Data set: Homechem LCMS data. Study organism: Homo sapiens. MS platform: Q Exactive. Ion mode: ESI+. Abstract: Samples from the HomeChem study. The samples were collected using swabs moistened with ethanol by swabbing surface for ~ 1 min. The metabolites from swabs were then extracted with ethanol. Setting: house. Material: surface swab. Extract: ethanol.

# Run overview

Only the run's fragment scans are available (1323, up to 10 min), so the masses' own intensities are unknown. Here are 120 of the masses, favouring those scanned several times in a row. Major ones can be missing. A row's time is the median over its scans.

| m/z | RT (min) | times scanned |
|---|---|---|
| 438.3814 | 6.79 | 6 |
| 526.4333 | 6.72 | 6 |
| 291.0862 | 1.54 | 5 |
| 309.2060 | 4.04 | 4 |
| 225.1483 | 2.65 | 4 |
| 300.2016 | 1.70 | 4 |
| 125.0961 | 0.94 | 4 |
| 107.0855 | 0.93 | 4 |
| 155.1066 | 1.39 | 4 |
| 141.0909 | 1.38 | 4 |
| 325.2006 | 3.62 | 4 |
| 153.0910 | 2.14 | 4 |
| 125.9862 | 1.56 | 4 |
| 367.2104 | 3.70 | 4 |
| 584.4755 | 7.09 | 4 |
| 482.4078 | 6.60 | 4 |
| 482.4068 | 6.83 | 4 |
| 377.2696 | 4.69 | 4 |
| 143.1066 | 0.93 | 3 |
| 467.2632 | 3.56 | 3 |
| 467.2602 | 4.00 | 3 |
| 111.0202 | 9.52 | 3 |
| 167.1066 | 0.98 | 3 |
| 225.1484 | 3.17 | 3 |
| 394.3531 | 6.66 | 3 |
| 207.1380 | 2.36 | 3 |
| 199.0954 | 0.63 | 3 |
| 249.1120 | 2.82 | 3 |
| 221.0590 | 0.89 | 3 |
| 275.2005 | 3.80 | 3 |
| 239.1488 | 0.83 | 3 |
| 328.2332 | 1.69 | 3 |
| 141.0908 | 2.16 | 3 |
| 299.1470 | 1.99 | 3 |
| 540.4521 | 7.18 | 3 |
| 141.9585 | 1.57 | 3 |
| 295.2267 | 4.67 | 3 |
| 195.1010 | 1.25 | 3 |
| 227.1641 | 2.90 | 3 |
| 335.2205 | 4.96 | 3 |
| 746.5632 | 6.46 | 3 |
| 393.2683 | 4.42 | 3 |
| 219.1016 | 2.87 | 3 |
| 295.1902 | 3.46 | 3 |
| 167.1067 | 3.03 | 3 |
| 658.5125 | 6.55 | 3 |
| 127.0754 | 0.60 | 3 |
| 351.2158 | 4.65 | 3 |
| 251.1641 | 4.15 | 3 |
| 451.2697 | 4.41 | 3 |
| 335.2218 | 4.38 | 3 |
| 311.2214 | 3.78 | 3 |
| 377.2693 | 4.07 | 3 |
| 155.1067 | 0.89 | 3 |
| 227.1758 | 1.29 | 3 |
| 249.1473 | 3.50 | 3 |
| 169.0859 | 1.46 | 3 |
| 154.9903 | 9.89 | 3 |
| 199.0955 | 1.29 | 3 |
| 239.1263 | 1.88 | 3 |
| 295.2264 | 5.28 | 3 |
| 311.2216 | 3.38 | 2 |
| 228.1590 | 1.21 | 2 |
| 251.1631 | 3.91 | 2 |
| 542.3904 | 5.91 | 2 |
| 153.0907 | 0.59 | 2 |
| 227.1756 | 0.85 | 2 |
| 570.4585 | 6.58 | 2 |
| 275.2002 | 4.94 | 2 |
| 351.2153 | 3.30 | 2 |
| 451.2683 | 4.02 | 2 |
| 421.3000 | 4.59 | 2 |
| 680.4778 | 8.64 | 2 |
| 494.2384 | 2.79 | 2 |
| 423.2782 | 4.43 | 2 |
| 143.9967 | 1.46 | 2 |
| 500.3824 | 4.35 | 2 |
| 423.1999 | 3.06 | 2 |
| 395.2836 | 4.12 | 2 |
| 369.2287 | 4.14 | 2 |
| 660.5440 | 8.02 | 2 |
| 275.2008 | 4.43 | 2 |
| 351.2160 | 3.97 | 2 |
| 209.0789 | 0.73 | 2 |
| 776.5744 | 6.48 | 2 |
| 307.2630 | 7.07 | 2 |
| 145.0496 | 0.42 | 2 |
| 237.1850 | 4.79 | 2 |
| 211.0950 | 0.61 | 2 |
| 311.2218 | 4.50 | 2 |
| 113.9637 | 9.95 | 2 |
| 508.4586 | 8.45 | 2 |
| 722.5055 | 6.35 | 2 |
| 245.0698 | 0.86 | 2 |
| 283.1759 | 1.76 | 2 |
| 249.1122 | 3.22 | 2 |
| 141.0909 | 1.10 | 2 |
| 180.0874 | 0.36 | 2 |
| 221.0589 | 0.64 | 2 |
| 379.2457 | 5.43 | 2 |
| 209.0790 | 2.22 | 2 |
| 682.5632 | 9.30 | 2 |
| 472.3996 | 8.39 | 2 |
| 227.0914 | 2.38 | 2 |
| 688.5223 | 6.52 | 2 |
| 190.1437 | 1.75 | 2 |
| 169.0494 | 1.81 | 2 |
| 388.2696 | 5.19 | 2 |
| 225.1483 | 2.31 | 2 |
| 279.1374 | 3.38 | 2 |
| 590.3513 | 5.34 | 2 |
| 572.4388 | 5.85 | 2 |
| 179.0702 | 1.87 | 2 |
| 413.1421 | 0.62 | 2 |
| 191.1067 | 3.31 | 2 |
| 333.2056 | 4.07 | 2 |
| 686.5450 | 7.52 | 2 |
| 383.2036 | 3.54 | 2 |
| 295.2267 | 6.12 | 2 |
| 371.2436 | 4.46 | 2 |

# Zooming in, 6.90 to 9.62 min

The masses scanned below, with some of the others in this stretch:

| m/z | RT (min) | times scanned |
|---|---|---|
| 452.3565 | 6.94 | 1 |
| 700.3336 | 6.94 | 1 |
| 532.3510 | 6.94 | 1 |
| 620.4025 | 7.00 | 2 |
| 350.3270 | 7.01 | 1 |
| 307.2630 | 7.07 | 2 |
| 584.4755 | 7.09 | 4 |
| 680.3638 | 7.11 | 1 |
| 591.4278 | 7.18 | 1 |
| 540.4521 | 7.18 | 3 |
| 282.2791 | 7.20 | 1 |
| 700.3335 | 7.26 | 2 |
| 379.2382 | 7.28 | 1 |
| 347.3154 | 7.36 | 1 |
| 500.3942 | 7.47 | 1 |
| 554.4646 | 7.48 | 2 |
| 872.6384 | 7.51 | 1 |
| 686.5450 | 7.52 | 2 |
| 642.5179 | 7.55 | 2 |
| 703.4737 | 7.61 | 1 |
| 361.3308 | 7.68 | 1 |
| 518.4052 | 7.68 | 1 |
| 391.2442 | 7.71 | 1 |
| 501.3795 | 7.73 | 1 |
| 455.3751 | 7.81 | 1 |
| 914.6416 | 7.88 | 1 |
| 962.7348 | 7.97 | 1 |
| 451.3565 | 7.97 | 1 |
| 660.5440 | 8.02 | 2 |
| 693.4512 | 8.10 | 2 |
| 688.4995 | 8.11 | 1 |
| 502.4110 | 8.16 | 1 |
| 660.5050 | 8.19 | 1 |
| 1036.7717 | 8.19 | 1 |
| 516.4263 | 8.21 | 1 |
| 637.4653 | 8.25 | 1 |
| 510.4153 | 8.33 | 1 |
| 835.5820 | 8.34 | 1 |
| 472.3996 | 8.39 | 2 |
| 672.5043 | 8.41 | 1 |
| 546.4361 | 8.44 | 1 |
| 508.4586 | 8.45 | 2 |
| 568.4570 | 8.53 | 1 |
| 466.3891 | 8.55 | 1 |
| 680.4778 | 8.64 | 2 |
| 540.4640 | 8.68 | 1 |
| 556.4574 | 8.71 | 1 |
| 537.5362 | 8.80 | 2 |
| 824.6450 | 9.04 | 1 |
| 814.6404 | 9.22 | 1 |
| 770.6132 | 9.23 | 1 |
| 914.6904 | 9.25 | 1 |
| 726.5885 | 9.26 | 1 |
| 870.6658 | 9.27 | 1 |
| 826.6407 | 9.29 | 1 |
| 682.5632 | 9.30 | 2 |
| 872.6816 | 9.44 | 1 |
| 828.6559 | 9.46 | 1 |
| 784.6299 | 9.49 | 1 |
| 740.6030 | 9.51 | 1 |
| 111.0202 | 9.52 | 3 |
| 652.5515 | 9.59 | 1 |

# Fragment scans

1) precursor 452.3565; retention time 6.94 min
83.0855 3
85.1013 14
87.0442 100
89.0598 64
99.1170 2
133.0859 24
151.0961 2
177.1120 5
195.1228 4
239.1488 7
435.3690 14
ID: Ion C23H50NO7+, likely [M+NH4]+ of C23H46O7; structure open.
Structure candidates for C23H46O7 [M+NH4]+, most likely first: 16% CCCCCCCCCCCOCCOCCOCCOCCOCCC(=O)OC (in silico) | 84% none of these
Assigned peaks: 239.1488 = C10H23O6+ | 195.1228 = C8H19O5+ | 177.1120 = C8H17O4+ | 133.0859 = C6H13O3+ | 89.0598 = C4H9O2+ | 87.0442 = C4H7O2+ | 85.1013 = C6H13+

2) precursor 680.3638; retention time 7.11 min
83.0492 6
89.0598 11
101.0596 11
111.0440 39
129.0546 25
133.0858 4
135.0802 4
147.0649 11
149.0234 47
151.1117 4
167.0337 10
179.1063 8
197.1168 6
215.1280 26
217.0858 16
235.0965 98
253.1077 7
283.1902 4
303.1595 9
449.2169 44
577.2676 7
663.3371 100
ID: Best ion formula, uncertain: C35H54NO12+.
Assigned peaks: 663.3371 = C35H51O12+ (NH3 lost) | 449.2169 = C24H33O8+ | 303.1595 = C18H23O4+ | 283.1902 = C16H27O4+ | 253.1077 = C13H17O5+ | 235.0965 = C13H15O4+ | 217.0858 = C13H13O3+ | 215.1280 = C11H19O4+ | 197.1168 = C11H17O3+ | 179.1063 = C11H15O2+ | 167.0337 = C8H7O4+ | 151.1117 = C10H15O+ | 149.0234 = C8H5O3+ | 147.0649 = C6H11O4+ | 133.0858 = C6H13O3+ | 129.0546 = C6H9O3+ | 111.0440 = C6H7O2+ | 101.0596 = C5H9O2+ | 89.0598 = C4H9O2+ | 83.0492 = C5H7O+

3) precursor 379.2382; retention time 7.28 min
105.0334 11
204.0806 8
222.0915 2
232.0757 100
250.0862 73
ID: Tentative: Octocrylene (C24H27NO2, [M+NH4]+), CCCCC(CC)COC(=O)C(C#N)=C(c1ccccc1)c1ccccc1, or a close isomer.
Assigned peaks: 250.0862 = C16H12NO2+ (C8H19N lost) | 222.0915 = C15H12NO+ (C9H19NO lost) | 204.0806 = C15H10N+ (C9H21NO2 lost) | 105.0334 = C7H5O+

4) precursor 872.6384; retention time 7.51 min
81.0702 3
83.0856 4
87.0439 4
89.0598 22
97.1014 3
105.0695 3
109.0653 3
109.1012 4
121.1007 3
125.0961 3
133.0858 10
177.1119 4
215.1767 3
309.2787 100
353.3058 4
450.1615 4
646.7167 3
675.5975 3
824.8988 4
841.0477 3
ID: Small ions: 133.0858 C6H13O3+, 89.0598 C4H9O2+.

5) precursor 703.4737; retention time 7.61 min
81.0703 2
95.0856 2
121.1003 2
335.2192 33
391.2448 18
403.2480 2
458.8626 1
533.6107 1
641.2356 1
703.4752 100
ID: Small ions: 95.0856 C7H11+, 81.0703 C6H9+. Formula candidates: C39H68NaO9+ 0.27.

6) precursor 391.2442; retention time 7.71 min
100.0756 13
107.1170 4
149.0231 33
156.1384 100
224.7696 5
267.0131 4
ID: Small ions: 156.1384 C9H18NO+, 100.0756 C5H10NO+.

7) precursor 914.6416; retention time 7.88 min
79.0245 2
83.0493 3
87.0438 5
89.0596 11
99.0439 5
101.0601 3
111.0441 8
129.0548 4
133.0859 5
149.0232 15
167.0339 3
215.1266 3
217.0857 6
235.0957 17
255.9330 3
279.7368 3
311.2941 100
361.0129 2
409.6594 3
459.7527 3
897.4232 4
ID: Small ions: 133.0859 C6H13O3+, 111.0441 C6H7O2+, 89.0596 C4H9O2+.

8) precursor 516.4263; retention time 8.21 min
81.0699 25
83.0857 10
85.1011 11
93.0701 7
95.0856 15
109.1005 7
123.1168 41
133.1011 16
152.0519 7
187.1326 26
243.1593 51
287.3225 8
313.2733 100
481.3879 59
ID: Ion formula C29H58NO6+; adduct and structure open. Class: Glycerolipids.
Assigned peaks: 481.3879 = C29H53O5+ (H2O + NH3 lost) | 313.2733 = C19H37O3+ | 243.1593 = C13H23O4+ | 187.1326 = C10H19O3+ | 133.1011 = C10H13+ | 123.1168 = C9H15+ | 109.1005 = C8H13+ | 95.0856 = C7H11+ | 93.0701 = C7H9+ | 85.1011 = C6H13+ | 83.0857 = C6H11+ | 81.0699 = C6H9+

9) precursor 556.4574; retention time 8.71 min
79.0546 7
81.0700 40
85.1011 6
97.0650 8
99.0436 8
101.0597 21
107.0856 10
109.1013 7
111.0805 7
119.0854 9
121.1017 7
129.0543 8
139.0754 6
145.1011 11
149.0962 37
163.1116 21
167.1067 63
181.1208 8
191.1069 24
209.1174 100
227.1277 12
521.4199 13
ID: Ion C32H62NO6+, likely [M+NH4]+ of C32H58O6; structure open.
Assigned peaks: 521.4199 = C32H57O5+ (H2O + NH3 lost) | 227.1277 = C12H19O4+ | 209.1174 = C12H17O3+ | 191.1069 = C12H15O2+ | 167.1067 = C10H15O2+ | 163.1116 = C11H15O+ | 149.0962 = C10H13O+ | 145.1011 = C11H13+ | 139.0754 = C8H11O2+ | 129.0543 = C6H9O3+ | 121.1017 = C9H13+ | 119.0854 = C9H11+ | 111.0805 = C7H11O+ | 109.1013 = C8H13+ | 107.0856 = C8H11+ | 101.0597 = C5H9O2+ | 99.0436 = C5H7O2+ | 97.0650 = C6H9O+ | 85.1011 = C6H13+ | 81.0700 = C6H9+ | 79.0546 = C6H7+

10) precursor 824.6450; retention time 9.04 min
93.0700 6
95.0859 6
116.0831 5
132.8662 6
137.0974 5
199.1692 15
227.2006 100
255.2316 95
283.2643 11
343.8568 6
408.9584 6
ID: Ion C44H90NO12+, likely [M+NH4]+ of C44H86O12; structure open. Class: Glycerolipids.
Structure candidates for C44H86O12 [M+NH4]+, most likely first: 21% CCCCCCCCCCCCCC(=O)OCCOCCOCCOCCOCCOCCOCCOCCOCCOC(=O)CCCCCCCCCCC (in silico) | 79% none of these
Assigned peaks: 255.2316 = C16H31O2+ | 227.2006 = C14H27O2+ | 199.1692 = C12H23O2+ | 95.0859 = C7H11+ | 93.0700 = C7H9+

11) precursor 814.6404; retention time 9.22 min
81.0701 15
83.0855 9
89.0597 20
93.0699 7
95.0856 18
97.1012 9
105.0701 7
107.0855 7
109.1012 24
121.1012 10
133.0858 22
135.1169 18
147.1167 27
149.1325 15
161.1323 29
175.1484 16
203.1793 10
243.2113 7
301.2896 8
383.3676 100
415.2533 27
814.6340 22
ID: Small ions: 161.1323 C12H17+, 149.1325 C11H17+, 147.1167 C11H15+, 135.1169 C10H15+, 133.0858 C6H13O3+, 121.1012 C9H13+, 109.1012 C8H13+, 107.0855 C8H11+, 105.0701 C8H9+, 97.1012 C7H13+, 95.0856 C7H11+, 93.0699 C7H9+, 89.0597 C4H9O2+, 83.0855 C6H11+, 81.0701 C6H9+.

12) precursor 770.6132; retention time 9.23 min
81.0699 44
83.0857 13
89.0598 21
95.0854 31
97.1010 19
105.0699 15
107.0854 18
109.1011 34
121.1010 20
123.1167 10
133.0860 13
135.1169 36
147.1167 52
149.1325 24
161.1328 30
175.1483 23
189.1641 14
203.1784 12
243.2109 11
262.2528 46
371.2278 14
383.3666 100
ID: Small ions: 161.1328 C12H17+, 149.1325 C11H17+, 147.1167 C11H15+, 135.1169 C10H15+, 133.0860 C6H13O3+, 123.1167 C9H15+, 121.1010 C9H13+, 109.1011 C8H13+, 107.0854 C8H11+, 105.0699 C8H9+, 97.1010 C7H13+, 95.0854 C7H11+, 89.0598 C4H9O2+, 83.0857 C6H11+, 81.0699 C6H9+.

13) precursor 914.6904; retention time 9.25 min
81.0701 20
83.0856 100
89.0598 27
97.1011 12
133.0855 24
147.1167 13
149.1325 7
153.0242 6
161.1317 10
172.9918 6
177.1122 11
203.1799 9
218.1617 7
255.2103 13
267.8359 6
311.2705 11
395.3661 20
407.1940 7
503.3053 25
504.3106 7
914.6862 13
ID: Small ions: 149.1325 C11H17+, 147.1167 C11H15+, 133.0855 C6H13O3+, 97.1011 C7H13+, 89.0598 C4H9O2+, 83.0856 C6H11+, 81.0701 C6H9+.

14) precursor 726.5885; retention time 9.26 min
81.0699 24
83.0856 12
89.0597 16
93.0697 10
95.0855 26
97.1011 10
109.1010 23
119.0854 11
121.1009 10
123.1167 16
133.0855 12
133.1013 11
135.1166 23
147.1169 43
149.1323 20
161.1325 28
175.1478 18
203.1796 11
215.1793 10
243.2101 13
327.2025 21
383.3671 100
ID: Small ions: 161.1325 C12H17+, 149.1323 C11H17+, 147.1169 C11H15+, 135.1166 C10H15+, 133.1013 C10H13+, 133.0855 C6H13O3+, 123.1167 C9H15+, 121.1009 C9H13+, 119.0854 C9H11+, 109.1010 C8H13+, 97.1011 C7H13+, 95.0855 C7H11+, 93.0697 C7H9+, 89.0597 C4H9O2+, 83.0856 C6H11+, 81.0699 C6H9+.

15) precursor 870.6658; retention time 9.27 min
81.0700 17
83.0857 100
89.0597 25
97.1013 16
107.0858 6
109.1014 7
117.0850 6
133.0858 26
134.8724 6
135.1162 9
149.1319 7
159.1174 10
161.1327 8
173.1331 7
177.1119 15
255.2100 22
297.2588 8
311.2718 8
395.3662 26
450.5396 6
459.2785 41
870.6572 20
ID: Small ions: 161.1327 C12H17+, 159.1174 C12H15+, 149.1319 C11H17+, 135.1162 C10H15+, 133.0858 C6H13O3+, 109.1014 C8H13+, 107.0858 C8H11+, 97.1013 C7H13+, 89.0597 C4H9O2+, 83.0857 C6H11+, 81.0700 C6H9+.

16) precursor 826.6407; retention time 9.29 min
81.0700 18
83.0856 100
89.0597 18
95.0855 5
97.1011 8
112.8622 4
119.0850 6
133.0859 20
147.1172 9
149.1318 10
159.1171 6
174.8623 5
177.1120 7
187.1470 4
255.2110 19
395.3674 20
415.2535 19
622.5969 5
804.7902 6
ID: Small ions: 159.1171 C12H15+, 147.1172 C11H15+, 133.0859 C6H13O3+, 119.0850 C9H11+, 97.1011 C7H13+, 95.0855 C7H11+, 89.0597 C4H9O2+, 83.0856 C6H11+, 81.0700 C6H9+.

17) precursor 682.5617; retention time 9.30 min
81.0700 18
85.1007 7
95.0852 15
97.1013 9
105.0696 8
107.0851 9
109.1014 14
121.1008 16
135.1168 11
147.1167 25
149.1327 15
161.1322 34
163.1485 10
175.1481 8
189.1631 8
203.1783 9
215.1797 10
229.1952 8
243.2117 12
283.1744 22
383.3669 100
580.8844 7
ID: Small ions: 163.1485 C12H19+, 161.1322 C12H17+, 149.1327 C11H17+, 147.1167 C11H15+, 135.1168 C10H15+, 121.1008 C9H13+, 109.1014 C8H13+, 107.0851 C8H11+, 105.0696 C8H9+, 97.1013 C7H13+, 95.0852 C7H11+, 85.1007 C6H13+, 81.0700 C6H9+.

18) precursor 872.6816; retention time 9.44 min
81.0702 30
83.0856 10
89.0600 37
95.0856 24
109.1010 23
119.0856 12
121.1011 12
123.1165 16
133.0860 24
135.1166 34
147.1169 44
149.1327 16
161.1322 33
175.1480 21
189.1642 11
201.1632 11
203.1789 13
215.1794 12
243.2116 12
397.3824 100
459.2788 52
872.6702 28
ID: Small ions: 161.1322 C12H17+, 149.1327 C11H17+, 147.1169 C11H15+, 135.1166 C10H15+, 133.0860 C6H13O3+, 123.1165 C9H15+, 121.1011 C9H13+, 119.0856 C9H11+, 109.1010 C8H13+, 95.0856 C7H11+, 89.0600 C4H9O2+, 83.0856 C6H11+, 81.0702 C6H9+.

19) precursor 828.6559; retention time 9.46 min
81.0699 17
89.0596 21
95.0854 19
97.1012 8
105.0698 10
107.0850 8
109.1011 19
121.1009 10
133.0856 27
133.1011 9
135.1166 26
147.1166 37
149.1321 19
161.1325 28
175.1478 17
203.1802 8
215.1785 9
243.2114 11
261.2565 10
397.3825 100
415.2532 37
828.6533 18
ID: Small ions: 161.1325 C12H17+, 149.1321 C11H17+, 147.1166 C11H15+, 135.1166 C10H15+, 133.1011 C10H13+, 133.0856 C6H13O3+, 121.1009 C9H13+, 109.1011 C8H13+, 107.0850 C8H11+, 105.0698 C8H9+, 97.1012 C7H13+, 95.0854 C7H11+, 89.0596 C4H9O2+, 81.0699 C6H9+.

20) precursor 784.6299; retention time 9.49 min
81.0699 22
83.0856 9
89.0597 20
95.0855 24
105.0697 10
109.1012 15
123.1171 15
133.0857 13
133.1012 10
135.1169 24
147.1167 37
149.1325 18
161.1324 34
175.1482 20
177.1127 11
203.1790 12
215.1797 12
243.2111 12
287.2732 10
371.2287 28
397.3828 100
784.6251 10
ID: Small ions: 161.1324 C12H17+, 149.1325 C11H17+, 147.1167 C11H15+, 135.1169 C10H15+, 133.1012 C10H13+, 133.0857 C6H13O3+, 123.1171 C9H15+, 109.1012 C8H13+, 105.0697 C8H9+, 95.0855 C7H11+, 89.0597 C4H9O2+, 83.0856 C6H11+, 81.0699 C6H9+.

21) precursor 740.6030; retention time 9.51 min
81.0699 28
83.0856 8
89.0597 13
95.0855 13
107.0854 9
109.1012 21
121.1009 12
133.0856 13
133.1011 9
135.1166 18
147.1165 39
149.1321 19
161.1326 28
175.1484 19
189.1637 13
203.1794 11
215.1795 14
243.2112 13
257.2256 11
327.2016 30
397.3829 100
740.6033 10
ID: Ion C43H82NO8+, likely [M+NH4]+ of C43H78O8; structure open.
Structure candidates for C43H78O8 [M+NH4]+, most likely first: 17% CCC(CCC(C)C1CCC2C3CC=C4CC(OCCOCCOCCOCCOCCOCCOCCO)CCC4(C)C3CCC12C)C(C)C (in silico) | 83% none of these
Assigned peaks: 740.6033 = C43H82NO8+ precursor | 397.3829 = C29H49+ | 327.2016 = C14H31O8+ | 257.2256 = C19H29+ | 243.2112 = C18H27+ | 215.1795 = C16H23+ | 203.1794 = C15H23+ | 189.1637 = C14H21+ | 175.1484 = C13H19+ | 161.1326 = C12H17+ | 149.1321 = C11H17+ | 147.1165 = C11H15+ | 135.1166 = C10H15+ | 133.1011 = C10H13+ | 121.1009 = C9H13+ | 109.1012 = C8H13+ | 107.0854 = C8H11+ | 95.0855 = C7H11+ | 83.0856 = C6H11+ | 81.0699 = C6H9+

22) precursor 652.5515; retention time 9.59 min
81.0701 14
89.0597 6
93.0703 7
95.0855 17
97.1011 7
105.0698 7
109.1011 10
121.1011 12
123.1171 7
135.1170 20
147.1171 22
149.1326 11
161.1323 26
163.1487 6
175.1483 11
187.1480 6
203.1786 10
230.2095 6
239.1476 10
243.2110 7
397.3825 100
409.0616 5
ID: Best ion formula, uncertain: C39H74NO6+.
Assigned peaks: 243.2110 = C18H27+ | 203.1786 = C15H23+ | 187.1480 = C14H19+ | 175.1483 = C13H19+ | 163.1487 = C12H19+ | 161.1323 = C12H17+ | 149.1326 = C11H17+ | 147.1171 = C11H15+ | 135.1170 = C10H15+ | 123.1171 = C9H15+ | 121.1011 = C9H13+ | 109.1011 = C8H13+ | 105.0698 = C8H9+ | 97.1011 = C7H13+ | 95.0855 = C7H11+ | 93.0703 = C7H9+ | 81.0701 = C6H9+

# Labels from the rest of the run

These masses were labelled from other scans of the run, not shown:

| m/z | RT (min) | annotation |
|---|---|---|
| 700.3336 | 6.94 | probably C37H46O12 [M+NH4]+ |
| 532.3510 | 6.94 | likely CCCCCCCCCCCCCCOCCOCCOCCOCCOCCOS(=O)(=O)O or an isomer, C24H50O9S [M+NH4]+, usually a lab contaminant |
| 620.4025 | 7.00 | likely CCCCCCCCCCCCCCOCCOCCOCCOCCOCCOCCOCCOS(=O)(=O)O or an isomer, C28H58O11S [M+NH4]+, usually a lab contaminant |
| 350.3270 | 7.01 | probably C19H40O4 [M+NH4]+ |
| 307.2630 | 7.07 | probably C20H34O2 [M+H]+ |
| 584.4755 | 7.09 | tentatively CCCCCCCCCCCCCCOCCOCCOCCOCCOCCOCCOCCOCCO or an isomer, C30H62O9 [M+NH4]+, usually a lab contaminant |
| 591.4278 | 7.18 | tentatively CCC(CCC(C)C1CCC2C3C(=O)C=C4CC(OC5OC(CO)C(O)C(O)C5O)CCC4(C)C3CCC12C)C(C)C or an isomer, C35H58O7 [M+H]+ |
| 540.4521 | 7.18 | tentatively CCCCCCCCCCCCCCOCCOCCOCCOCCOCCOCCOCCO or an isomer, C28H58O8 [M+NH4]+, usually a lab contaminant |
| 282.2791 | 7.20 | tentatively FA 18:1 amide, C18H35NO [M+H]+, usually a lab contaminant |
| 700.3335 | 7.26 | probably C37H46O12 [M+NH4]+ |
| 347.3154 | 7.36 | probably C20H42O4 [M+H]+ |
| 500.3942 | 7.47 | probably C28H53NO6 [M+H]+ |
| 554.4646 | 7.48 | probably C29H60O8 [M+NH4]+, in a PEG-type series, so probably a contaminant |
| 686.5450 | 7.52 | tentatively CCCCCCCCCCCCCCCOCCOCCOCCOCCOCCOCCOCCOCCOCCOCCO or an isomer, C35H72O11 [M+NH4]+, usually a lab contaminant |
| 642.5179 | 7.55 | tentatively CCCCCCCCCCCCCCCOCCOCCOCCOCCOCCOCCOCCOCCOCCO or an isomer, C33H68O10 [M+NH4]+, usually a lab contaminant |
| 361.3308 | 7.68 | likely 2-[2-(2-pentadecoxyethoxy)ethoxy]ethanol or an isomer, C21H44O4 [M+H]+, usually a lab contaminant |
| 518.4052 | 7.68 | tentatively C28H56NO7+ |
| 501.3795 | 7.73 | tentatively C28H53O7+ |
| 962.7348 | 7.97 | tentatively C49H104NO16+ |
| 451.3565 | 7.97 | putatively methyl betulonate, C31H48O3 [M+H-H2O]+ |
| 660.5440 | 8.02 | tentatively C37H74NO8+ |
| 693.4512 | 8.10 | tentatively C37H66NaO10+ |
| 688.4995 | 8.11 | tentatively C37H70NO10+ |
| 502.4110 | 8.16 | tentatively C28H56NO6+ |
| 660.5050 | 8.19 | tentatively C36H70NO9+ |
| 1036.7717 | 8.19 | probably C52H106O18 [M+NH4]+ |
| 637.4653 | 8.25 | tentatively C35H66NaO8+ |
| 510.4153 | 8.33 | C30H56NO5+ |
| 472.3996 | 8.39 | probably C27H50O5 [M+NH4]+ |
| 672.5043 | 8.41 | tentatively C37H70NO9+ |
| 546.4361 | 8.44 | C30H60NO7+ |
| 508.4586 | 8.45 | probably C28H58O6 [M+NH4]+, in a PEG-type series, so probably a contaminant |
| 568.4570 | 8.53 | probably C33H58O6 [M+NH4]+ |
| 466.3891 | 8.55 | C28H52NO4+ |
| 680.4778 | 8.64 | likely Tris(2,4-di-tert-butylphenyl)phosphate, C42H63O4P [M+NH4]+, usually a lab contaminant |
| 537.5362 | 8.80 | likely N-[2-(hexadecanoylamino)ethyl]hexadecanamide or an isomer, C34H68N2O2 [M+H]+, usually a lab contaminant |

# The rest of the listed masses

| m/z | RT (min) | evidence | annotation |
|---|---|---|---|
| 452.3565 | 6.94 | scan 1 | probably C23H46O7 [M+NH4]+ |
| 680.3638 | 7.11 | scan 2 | tentatively C35H54NO12+ |
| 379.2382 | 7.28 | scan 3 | tentatively Octocrylene or an isomer, C24H27NO2 [M+NH4]+, usually a lab contaminant |
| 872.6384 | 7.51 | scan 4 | unassigned |
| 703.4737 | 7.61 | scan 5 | unassigned |
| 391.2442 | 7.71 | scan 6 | unassigned |
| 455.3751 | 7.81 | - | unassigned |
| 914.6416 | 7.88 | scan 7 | unassigned |
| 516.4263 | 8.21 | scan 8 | C29H58NO6+ |
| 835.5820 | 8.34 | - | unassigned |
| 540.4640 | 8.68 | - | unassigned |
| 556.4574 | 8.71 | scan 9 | probably C32H58O6 [M+NH4]+ |
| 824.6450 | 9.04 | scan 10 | probably C44H86O12 [M+NH4]+ |
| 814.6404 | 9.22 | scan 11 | unassigned |
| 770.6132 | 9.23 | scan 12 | unassigned |
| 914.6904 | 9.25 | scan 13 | unassigned |
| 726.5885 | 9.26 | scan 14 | unassigned |
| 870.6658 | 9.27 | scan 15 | unassigned |
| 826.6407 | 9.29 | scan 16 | unassigned |
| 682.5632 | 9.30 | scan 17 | unassigned |
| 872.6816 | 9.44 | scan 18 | unassigned |
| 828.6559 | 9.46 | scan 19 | unassigned |
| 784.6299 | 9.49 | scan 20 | unassigned |
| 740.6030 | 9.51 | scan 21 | probably C43H78O8 [M+NH4]+ |
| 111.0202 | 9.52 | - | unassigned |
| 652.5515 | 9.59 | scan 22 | tentatively C39H74NO6+ |